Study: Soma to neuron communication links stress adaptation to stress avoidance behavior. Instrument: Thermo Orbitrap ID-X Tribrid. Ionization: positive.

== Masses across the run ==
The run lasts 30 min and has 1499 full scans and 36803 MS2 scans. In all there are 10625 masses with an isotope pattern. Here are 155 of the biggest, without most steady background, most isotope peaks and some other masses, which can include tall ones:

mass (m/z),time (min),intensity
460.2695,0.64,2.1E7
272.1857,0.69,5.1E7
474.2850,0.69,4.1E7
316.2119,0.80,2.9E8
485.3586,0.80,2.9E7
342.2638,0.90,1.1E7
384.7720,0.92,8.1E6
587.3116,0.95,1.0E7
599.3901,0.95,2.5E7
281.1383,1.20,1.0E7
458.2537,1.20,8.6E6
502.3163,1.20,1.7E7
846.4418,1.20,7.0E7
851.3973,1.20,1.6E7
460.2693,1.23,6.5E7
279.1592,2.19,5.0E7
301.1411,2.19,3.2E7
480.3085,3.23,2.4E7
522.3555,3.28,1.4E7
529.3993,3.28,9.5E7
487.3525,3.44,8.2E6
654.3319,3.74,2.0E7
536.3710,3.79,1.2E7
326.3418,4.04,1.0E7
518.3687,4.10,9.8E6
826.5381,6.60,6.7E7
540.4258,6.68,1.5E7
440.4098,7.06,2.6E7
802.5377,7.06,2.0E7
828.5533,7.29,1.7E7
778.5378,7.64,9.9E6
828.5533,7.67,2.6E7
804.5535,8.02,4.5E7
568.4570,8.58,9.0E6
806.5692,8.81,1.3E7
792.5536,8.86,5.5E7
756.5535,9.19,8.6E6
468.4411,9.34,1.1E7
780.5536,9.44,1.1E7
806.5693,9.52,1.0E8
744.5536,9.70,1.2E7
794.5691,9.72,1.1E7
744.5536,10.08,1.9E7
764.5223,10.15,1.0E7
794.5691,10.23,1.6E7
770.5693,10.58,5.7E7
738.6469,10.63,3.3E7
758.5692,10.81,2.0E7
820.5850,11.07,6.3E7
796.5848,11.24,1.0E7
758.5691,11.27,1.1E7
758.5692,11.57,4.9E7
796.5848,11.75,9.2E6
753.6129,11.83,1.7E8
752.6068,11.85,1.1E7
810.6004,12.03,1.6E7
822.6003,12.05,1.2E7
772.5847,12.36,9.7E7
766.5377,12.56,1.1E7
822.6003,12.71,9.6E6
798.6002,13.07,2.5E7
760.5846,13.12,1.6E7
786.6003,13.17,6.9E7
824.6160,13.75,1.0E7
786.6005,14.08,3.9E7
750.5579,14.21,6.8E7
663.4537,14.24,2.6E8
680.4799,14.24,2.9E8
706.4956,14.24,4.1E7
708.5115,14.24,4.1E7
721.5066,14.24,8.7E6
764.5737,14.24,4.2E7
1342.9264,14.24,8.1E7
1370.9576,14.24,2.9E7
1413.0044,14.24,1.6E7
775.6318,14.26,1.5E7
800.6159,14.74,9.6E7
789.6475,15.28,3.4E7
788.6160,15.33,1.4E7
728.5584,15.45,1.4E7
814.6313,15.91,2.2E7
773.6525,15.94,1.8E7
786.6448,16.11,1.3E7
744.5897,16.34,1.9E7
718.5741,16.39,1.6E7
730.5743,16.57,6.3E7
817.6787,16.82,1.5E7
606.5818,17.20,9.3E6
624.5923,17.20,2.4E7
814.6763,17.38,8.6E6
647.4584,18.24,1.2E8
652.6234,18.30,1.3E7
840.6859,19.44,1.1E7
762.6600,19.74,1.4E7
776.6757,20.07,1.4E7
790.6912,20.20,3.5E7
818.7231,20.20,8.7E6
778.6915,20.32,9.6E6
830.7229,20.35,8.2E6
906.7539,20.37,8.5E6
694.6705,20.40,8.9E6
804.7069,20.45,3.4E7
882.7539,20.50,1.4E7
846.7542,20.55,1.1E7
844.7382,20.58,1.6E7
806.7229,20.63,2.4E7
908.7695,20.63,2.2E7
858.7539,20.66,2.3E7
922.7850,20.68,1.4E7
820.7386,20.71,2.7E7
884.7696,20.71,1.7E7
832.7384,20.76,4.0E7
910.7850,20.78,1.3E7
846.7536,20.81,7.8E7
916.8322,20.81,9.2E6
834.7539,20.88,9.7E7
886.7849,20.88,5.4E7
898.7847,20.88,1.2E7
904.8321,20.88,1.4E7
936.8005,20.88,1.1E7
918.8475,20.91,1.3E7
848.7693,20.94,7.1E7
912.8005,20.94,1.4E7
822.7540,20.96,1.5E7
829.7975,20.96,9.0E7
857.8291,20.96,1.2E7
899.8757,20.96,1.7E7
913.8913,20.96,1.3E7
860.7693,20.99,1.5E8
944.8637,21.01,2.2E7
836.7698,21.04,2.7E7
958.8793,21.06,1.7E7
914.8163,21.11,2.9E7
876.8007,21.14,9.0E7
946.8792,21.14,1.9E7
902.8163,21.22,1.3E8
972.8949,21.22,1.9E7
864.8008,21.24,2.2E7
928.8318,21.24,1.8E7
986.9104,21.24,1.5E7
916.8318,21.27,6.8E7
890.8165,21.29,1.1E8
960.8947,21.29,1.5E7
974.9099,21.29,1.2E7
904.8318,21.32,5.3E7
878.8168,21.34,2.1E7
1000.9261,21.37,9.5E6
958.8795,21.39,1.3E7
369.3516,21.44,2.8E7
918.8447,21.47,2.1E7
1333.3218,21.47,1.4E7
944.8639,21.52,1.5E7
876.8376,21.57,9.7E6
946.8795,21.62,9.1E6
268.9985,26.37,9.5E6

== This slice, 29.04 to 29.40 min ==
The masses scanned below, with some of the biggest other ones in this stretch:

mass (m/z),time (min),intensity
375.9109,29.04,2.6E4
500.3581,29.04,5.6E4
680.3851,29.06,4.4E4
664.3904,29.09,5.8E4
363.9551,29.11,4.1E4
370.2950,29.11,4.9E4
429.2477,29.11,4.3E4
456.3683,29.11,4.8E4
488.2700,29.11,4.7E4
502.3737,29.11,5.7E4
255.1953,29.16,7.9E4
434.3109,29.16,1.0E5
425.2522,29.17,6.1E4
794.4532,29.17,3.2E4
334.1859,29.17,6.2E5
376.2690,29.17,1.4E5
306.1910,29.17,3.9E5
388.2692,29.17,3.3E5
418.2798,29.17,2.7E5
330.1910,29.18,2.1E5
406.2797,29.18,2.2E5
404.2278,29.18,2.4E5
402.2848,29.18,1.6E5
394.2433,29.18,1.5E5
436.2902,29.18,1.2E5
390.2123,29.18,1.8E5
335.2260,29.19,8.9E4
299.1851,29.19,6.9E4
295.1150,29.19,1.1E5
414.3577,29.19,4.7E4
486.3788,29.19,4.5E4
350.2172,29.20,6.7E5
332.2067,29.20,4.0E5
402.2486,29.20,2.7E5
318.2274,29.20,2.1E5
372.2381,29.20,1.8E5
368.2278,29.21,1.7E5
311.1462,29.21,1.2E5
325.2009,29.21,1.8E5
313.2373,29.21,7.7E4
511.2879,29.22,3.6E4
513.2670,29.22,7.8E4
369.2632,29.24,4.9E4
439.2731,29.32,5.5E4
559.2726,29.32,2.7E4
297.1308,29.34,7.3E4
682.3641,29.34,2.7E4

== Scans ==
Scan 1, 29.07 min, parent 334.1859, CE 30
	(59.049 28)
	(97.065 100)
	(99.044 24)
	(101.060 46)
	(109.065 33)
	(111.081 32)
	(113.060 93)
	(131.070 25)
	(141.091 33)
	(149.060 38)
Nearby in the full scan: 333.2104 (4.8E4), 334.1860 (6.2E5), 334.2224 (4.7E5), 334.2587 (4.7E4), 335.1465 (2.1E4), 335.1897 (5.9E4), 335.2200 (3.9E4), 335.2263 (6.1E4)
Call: Ion formula C15H28NO7+; adduct and structure open.
Assigned peaks:
- m/z 59.049 C3H7O+
- m/z 97.065 C6H9O+
- m/z 99.044 C5H7O2+
- m/z 101.060 C5H9O2+
- m/z 109.065 C7H9O+
- m/z 111.081 C7H11O+
- m/z 113.060 C6H9O2+
- m/z 131.070 C6H11O3+
- m/z 141.091 C8H13O2+
- m/z 149.060 C9H9O2+

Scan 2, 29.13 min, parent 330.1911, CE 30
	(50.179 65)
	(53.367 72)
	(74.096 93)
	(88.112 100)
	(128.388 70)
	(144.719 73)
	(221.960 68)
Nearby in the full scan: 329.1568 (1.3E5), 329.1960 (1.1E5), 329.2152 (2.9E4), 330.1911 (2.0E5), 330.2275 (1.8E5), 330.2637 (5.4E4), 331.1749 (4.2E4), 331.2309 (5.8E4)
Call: Best ion formula, uncertain: C16H28NO6+. Much of the strong signal is not assigned to this ion. The spectrum may be mixed.

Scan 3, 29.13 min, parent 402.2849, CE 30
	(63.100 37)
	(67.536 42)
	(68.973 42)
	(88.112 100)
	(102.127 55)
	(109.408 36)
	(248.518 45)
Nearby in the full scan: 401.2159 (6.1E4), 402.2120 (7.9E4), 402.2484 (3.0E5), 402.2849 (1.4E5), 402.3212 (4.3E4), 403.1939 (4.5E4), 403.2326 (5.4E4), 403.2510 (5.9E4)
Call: Best ion formula, uncertain: C21H40NO6+. Much of the strong signal is not assigned to this ion. The spectrum may be mixed.

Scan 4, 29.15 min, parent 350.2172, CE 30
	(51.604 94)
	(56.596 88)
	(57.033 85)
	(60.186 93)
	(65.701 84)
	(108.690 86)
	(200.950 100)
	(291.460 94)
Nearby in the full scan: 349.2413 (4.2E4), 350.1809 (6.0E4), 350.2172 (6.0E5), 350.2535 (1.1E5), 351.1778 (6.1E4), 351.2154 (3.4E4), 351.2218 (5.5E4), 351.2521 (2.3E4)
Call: Best ion formula, uncertain: C16H32NO7+. A better scan would help confirm this. Much of the strong signal is not assigned to this ion.

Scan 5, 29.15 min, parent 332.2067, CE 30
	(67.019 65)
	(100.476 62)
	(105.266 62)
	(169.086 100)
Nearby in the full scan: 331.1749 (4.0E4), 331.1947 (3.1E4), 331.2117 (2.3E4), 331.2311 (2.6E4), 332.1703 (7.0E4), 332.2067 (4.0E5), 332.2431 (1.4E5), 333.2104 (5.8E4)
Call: Ion formula C16H30NO6+; adduct and structure open. A better scan would help confirm this.

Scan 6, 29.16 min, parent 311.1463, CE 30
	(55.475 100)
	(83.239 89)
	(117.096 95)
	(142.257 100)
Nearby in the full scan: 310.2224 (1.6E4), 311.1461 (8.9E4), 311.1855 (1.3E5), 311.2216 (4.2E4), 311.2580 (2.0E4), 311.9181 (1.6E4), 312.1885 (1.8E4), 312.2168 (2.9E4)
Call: Best ion formula, uncertain: C14H24NaO6+. Another ion of the same compound would help confirm this. Much of the strong signal is not assigned to this ion. The spectrum may be mixed.

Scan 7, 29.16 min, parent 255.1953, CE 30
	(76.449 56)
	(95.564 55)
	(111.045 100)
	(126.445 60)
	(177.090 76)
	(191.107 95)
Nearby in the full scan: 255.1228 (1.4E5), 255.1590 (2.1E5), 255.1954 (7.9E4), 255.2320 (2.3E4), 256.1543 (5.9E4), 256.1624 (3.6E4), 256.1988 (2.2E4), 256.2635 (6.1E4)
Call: Best ion formula, uncertain: C15H27O3+. Much of the strong signal is not assigned to this ion. The spectrum may be mixed.

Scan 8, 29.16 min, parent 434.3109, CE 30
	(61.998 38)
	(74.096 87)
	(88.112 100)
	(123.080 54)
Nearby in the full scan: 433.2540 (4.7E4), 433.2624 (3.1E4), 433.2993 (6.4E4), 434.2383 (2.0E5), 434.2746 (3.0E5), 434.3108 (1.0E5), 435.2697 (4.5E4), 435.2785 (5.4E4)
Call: Best ion formula, uncertain: C22H44NO7+. Another ion of the same compound would help confirm this. The spectrum may be mixed.
Assigned peaks:
- m/z 74.096 C4H12N+
- m/z 88.112 C5H14N+
- m/z 123.080 C8H11O+

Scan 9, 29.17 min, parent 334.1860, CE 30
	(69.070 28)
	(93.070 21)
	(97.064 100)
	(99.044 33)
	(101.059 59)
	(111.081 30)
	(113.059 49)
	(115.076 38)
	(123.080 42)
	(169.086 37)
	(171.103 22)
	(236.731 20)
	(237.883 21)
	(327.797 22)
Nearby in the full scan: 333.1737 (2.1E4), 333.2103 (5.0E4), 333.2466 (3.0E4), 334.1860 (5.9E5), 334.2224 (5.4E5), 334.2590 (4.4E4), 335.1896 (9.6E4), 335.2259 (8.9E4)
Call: Ion C15H28NO7+, likely [M+NH4]+ of C15H24O7; structure open. The spectrum may be mixed.
Assigned peaks:
- m/z 69.070 C5H9+
- m/z 93.070 C7H9+
- m/z 97.064 C6H9O+
- m/z 99.044 C5H7O2+
- m/z 101.059 C5H9O2+
- m/z 111.081 C7H11O+
- m/z 113.059 C6H9O2+
- m/z 115.076 C6H11O2+
- m/z 123.080 C8H11O+
- m/z 169.086 C9H13O3+

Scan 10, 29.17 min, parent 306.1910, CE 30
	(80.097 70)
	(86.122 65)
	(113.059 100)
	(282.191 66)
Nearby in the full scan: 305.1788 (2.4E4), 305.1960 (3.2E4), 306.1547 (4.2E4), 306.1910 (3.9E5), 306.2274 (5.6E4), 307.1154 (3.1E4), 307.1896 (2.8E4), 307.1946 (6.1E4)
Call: Best ion formula, uncertain: C14H28NO6+.

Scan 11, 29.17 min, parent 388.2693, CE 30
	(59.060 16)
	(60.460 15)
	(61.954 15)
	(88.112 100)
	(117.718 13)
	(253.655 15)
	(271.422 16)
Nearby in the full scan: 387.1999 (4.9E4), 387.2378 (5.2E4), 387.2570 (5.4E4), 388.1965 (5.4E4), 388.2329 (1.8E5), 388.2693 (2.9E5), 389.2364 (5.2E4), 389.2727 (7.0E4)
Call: Best ion formula, uncertain: C20H38NO6+. A better scan would help confirm this. The spectrum may be mixed.
Assigned peaks:
- m/z 88.112 C5H14N+

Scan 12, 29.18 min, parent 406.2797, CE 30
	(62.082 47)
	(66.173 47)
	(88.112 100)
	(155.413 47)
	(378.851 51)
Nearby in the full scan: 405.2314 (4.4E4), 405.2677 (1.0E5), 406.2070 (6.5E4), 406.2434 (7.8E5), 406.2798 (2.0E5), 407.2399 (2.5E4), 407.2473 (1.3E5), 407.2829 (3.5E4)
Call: Best ion formula, uncertain: C20H40NO7+. A better scan would help confirm this. Much of the strong signal is not assigned to this ion. The spectrum may be mixed.

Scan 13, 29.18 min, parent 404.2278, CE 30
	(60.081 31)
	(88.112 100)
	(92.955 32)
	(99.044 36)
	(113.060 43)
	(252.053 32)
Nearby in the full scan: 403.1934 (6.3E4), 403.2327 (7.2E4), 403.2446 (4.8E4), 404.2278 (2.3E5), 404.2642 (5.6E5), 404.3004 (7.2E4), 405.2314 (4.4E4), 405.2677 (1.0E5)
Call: Best ion formula, uncertain: C19H34NO8+. A better scan would help confirm this. The spectrum may be mixed.
Assigned peaks:
- m/z 60.081 C3H10N+
- m/z 88.112 C5H14N+
- m/z 99.044 C5H7O2+
- m/z 113.060 C6H9O2+

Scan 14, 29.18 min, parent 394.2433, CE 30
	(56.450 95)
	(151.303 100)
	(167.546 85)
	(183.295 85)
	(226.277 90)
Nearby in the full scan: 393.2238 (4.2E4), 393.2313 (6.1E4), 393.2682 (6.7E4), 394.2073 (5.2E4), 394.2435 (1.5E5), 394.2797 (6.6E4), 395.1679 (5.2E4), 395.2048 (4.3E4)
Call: Best ion formula, uncertain: C18H36NO8+. Another ion of the same compound would help confirm this. Much of the strong signal is not assigned to this ion.

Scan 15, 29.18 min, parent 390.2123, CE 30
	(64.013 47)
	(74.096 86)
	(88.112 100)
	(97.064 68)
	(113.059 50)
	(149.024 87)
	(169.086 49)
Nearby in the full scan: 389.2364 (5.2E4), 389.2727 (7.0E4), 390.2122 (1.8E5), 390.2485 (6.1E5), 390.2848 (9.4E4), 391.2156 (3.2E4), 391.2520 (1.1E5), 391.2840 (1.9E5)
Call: Best ion formula, uncertain: C18H32NO8+. The spectrum may be mixed.
Assigned peaks:
- m/z 74.096 C4H12N+
- m/z 88.112 C5H14N+
- m/z 97.064 C6H9O+
- m/z 113.059 C6H9O2+
- m/z 169.086 C9H13O3+

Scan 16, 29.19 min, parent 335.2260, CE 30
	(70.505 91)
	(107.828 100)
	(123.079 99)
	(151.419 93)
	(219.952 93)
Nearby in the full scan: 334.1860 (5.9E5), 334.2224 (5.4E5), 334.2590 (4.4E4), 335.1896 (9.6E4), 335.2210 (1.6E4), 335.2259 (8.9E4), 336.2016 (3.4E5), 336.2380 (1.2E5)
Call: Best ion formula, uncertain: C16H32NO6+. What was isolated is the M+1 isotope of that ion. The spectrum may be mixed.

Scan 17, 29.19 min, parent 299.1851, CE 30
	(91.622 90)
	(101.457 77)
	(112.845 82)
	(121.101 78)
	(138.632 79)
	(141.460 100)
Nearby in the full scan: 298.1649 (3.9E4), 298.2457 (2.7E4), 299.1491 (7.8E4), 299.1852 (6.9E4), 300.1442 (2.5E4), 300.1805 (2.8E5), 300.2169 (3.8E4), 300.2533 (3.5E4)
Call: Best ion formula, uncertain: C16H27O5+. Another ion of the same compound would help confirm this. Much of the strong signal is not assigned to this ion. The spectrum may be mixed.

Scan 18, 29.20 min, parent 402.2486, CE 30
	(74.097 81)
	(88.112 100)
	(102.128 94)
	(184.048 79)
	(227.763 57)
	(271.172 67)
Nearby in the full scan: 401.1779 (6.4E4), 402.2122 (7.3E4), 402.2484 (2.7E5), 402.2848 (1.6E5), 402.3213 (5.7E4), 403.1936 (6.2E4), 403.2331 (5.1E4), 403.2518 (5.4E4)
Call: Best ion formula, uncertain: C20H36NO7+. A better scan would help confirm this. The spectrum may be mixed.
Assigned peaks:
- m/z 74.097 C4H12N+
- m/z 88.112 C5H14N+
- m/z 102.128 C6H16N+

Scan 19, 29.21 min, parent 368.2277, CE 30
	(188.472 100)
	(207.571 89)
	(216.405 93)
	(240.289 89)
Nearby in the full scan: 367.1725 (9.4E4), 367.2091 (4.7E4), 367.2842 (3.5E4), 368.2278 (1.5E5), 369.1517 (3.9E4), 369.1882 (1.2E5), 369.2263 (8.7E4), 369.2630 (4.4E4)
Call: Best ion formula, uncertain: C16H34NO8+. Another ion of the same compound would help confirm this. Much of the strong signal is not assigned to this ion.

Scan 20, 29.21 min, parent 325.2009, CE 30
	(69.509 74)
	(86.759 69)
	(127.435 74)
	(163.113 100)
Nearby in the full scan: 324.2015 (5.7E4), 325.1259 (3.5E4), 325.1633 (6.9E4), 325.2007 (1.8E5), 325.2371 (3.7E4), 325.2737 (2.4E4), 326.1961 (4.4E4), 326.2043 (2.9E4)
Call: Ion formula C18H29O5+; adduct and structure open. A better scan would help confirm this. Much of the strong signal is not assigned to this ion. The spectrum may be mixed.

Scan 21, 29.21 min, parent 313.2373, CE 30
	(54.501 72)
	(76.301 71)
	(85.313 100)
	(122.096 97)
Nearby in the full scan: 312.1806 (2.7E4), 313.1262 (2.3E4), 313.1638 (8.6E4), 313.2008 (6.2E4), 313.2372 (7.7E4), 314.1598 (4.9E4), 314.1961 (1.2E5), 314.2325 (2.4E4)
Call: Best ion formula, uncertain: C18H33O4+. Another ion of the same compound would help confirm this. Much of the strong signal is not assigned to this ion. The spectrum may be mixed.

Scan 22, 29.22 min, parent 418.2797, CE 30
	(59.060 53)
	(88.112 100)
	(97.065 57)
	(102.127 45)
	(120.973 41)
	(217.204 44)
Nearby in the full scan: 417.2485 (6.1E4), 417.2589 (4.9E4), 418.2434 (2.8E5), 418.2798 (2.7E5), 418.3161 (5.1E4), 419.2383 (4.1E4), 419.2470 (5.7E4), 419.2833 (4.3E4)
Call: Best ion formula, uncertain: C21H40NO7+. A better scan would help confirm this. The spectrum may be mixed.
Assigned peaks:
- m/z 88.112 C5H14N+
- m/z 97.065 C6H9O+
- m/z 102.127 C6H16N+

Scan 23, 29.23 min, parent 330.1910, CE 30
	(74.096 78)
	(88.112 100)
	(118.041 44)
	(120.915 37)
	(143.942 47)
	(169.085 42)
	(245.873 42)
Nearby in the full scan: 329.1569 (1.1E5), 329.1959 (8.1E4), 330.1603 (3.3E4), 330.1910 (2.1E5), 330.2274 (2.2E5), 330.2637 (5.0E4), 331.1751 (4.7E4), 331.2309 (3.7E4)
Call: Ion formula C16H28NO6+; adduct and structure open. A better scan would help confirm this. The spectrum may be mixed.
Assigned peaks:
- m/z 74.096 C4H12N+
- m/z 88.112 C5H14N+
- m/z 118.041 C8H6O+•

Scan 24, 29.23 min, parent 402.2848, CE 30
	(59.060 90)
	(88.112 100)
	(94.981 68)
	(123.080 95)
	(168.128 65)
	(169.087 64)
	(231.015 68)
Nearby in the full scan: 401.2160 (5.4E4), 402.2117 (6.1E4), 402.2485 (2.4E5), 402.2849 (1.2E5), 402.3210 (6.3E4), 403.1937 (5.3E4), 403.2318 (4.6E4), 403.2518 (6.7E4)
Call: Best ion formula, uncertain: C21H40NO6+. A better scan would help confirm this. Much of the strong signal is not assigned to this ion. The spectrum may be mixed.

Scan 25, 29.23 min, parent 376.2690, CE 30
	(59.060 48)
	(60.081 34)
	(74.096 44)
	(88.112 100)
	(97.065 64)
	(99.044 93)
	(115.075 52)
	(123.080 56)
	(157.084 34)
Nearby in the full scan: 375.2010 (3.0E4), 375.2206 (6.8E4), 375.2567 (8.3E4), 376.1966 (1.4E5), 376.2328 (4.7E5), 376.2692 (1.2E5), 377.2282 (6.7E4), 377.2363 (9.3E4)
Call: Ion formula C19H38NO6+; adduct and structure open. A better scan would help confirm this. The spectrum may be mixed.
Assigned peaks:
- m/z 60.081 C3H10N+
- m/z 74.096 C4H12N+
- m/z 88.112 C5H14N+
- m/z 97.065 C6H9O+
- m/z 99.044 C5H7O2+
- m/z 115.075 C6H11O2+
- m/z 123.080 C8H11O+

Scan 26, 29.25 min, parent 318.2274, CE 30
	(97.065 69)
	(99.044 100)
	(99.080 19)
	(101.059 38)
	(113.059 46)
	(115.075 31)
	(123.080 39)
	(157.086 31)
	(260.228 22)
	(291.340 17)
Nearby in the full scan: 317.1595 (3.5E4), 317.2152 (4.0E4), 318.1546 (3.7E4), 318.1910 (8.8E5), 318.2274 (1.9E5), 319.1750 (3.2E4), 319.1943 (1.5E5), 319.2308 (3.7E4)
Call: Best ion formula, uncertain: C16H32NO5+. The spectrum may be mixed.
Assigned peaks:
- m/z 97.065 C6H9O+
- m/z 99.044 C5H7O2+
- m/z 99.080 C6H11O+
- m/z 101.059 C5H9O2+
- m/z 113.059 C6H9O2+
- m/z 115.075 C6H11O2+
- m/z 123.080 C8H11O+
- m/z 157.086 C8H13O3+

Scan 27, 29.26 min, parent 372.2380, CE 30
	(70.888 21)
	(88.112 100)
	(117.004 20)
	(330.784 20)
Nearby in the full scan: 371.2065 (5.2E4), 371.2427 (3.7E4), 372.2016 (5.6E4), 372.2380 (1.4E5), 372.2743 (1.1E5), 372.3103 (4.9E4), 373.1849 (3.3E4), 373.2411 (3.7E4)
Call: Best ion formula, uncertain: C19H34NO6+. A better scan would help confirm this. The spectrum may be mixed.
Assigned peaks:
- m/z 88.112 C5H14N+

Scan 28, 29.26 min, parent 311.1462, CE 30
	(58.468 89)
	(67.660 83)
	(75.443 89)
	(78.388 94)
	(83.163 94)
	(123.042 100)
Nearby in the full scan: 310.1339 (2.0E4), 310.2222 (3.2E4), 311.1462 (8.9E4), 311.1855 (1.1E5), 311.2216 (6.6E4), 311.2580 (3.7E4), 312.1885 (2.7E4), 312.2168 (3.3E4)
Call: Best ion formula, uncertain: C14H24NaO6+. Another ion of the same compound would help confirm this. Much of the strong signal is not assigned to this ion. The spectrum may be mixed.

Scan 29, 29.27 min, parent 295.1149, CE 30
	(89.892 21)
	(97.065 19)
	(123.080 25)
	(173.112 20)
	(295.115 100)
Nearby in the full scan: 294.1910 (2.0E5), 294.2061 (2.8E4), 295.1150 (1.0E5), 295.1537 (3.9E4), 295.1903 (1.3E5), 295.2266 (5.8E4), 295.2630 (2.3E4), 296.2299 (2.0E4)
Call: Ion C13H20NaO6+, likely [M+Na]+ of C13H20O6; structure open. Another ion of the same compound would help confirm this. The spectrum may be mixed.
Assigned peaks:
- m/z 97.065 C6H9O+
- m/z 123.080 C8H11O+
- m/z 295.115 C13H20NaO6+ precursor

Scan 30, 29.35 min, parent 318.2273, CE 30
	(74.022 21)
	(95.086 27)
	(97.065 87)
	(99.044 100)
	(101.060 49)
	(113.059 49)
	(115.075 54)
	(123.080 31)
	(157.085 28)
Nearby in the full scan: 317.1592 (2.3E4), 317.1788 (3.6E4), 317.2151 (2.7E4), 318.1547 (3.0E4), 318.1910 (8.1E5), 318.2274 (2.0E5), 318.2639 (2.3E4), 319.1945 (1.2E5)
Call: Best ion formula, uncertain: C16H32NO5+. The spectrum may be mixed.
Assigned peaks:
- m/z 95.086 C7H11+
- m/z 97.065 C6H9O+
- m/z 99.044 C5H7O2+
- m/z 101.060 C5H9O2+
- m/z 113.059 C6H9O2+
- m/z 115.075 C6H11O2+
- m/z 123.080 C8H11O+
- m/z 157.085 C8H13O3+

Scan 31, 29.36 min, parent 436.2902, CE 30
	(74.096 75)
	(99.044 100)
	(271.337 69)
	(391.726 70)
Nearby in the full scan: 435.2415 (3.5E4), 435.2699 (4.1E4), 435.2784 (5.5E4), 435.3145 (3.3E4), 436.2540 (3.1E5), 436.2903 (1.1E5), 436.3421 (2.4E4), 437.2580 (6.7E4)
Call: Best ion formula, uncertain: C21H42NO8+. Another ion of the same compound would help confirm this. The spectrum may be mixed.
Assigned peaks:
- m/z 74.096 C4H12N+
- m/z 99.044 C5H7O2+

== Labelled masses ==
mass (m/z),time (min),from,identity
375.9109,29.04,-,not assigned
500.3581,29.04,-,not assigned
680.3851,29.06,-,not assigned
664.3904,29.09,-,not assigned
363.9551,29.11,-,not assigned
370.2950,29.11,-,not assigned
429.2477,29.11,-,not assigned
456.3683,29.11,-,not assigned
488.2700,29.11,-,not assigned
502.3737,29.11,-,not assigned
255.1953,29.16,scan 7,tentatively C15H27O3+ (the spectrum may be mixed)
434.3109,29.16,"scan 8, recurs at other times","tentatively C22H44NO7+ (the spectrum may be mixed) (perhaps background, or a peak's tail)"
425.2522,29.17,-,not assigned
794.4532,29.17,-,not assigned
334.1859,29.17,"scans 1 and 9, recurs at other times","probably C15H24O7 [M+NH4]+ (the spectrum may be mixed) (perhaps background, or a peak's tail)"
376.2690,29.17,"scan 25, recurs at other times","probably C19H38NO6+ (the spectrum may be mixed) (perhaps background, or a peak's tail)"
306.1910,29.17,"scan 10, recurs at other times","tentatively C14H28NO6+ (perhaps background, or a peak's tail)"
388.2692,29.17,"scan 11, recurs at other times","tentatively C20H38NO6+ (the spectrum may be mixed) (perhaps background, or a peak's tail)"
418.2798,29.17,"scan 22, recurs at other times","tentatively C21H40NO7+ (the spectrum may be mixed) (perhaps background, or a peak's tail)"
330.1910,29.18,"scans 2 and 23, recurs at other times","tentatively C16H28NO6+ (the spectrum may be mixed) (perhaps background, or a peak's tail)"
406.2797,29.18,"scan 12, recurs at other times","tentatively C20H40NO7+ (the spectrum may be mixed) (perhaps background, or a peak's tail)"
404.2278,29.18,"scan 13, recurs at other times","tentatively C19H34NO8+ (the spectrum may be mixed) (perhaps background, or a peak's tail)"
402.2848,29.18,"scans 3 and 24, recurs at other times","tentatively C21H40NO6+ (the spectrum may be mixed) (perhaps background, or a peak's tail)"
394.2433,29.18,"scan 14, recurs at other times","tentatively C18H36NO8+ (the spectrum may be mixed) (perhaps background, or a peak's tail)"
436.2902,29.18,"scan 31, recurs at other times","tentatively C21H42NO8+ (the spectrum may be mixed) (perhaps background, or a peak's tail)"
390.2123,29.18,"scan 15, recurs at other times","tentatively C18H32NO8+ (the spectrum may be mixed) (perhaps background, or a peak's tail)"
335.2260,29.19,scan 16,perhaps an isotope peak of C16H32NO6+
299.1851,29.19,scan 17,tentatively C16H27O5+ (the spectrum may be mixed)
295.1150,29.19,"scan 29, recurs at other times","probably C13H20O6 [M+Na]+ (the spectrum may be mixed) (perhaps background, or a peak's tail)"
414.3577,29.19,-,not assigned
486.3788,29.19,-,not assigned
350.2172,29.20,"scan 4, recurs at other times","tentatively C16H32NO7+ (the spectrum may be mixed) (perhaps background, or a peak's tail)"
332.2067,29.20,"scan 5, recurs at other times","probably C16H30NO6+ (perhaps background, or a peak's tail)"
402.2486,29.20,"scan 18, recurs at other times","tentatively C20H36NO7+ (the spectrum may be mixed) (perhaps background, or a peak's tail)"
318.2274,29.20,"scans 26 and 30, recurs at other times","tentatively C16H32NO5+ (the spectrum may be mixed) (perhaps background, or a peak's tail)"
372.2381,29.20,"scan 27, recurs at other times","tentatively C19H34NO6+ (the spectrum may be mixed) (perhaps background, or a peak's tail)"
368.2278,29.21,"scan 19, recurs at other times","tentatively C16H34NO8+ (the spectrum may be mixed) (perhaps background, or a peak's tail)"
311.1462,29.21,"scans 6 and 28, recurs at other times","tentatively C14H24NaO6+ (the spectrum may be mixed) (perhaps background, or a peak's tail)"
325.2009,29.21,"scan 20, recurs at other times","probably C18H29O5+ (the spectrum may be mixed) (perhaps background, or a peak's tail)"
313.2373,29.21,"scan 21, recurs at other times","tentatively C18H33O4+ (the spectrum may be mixed) (perhaps background, or a peak's tail)"
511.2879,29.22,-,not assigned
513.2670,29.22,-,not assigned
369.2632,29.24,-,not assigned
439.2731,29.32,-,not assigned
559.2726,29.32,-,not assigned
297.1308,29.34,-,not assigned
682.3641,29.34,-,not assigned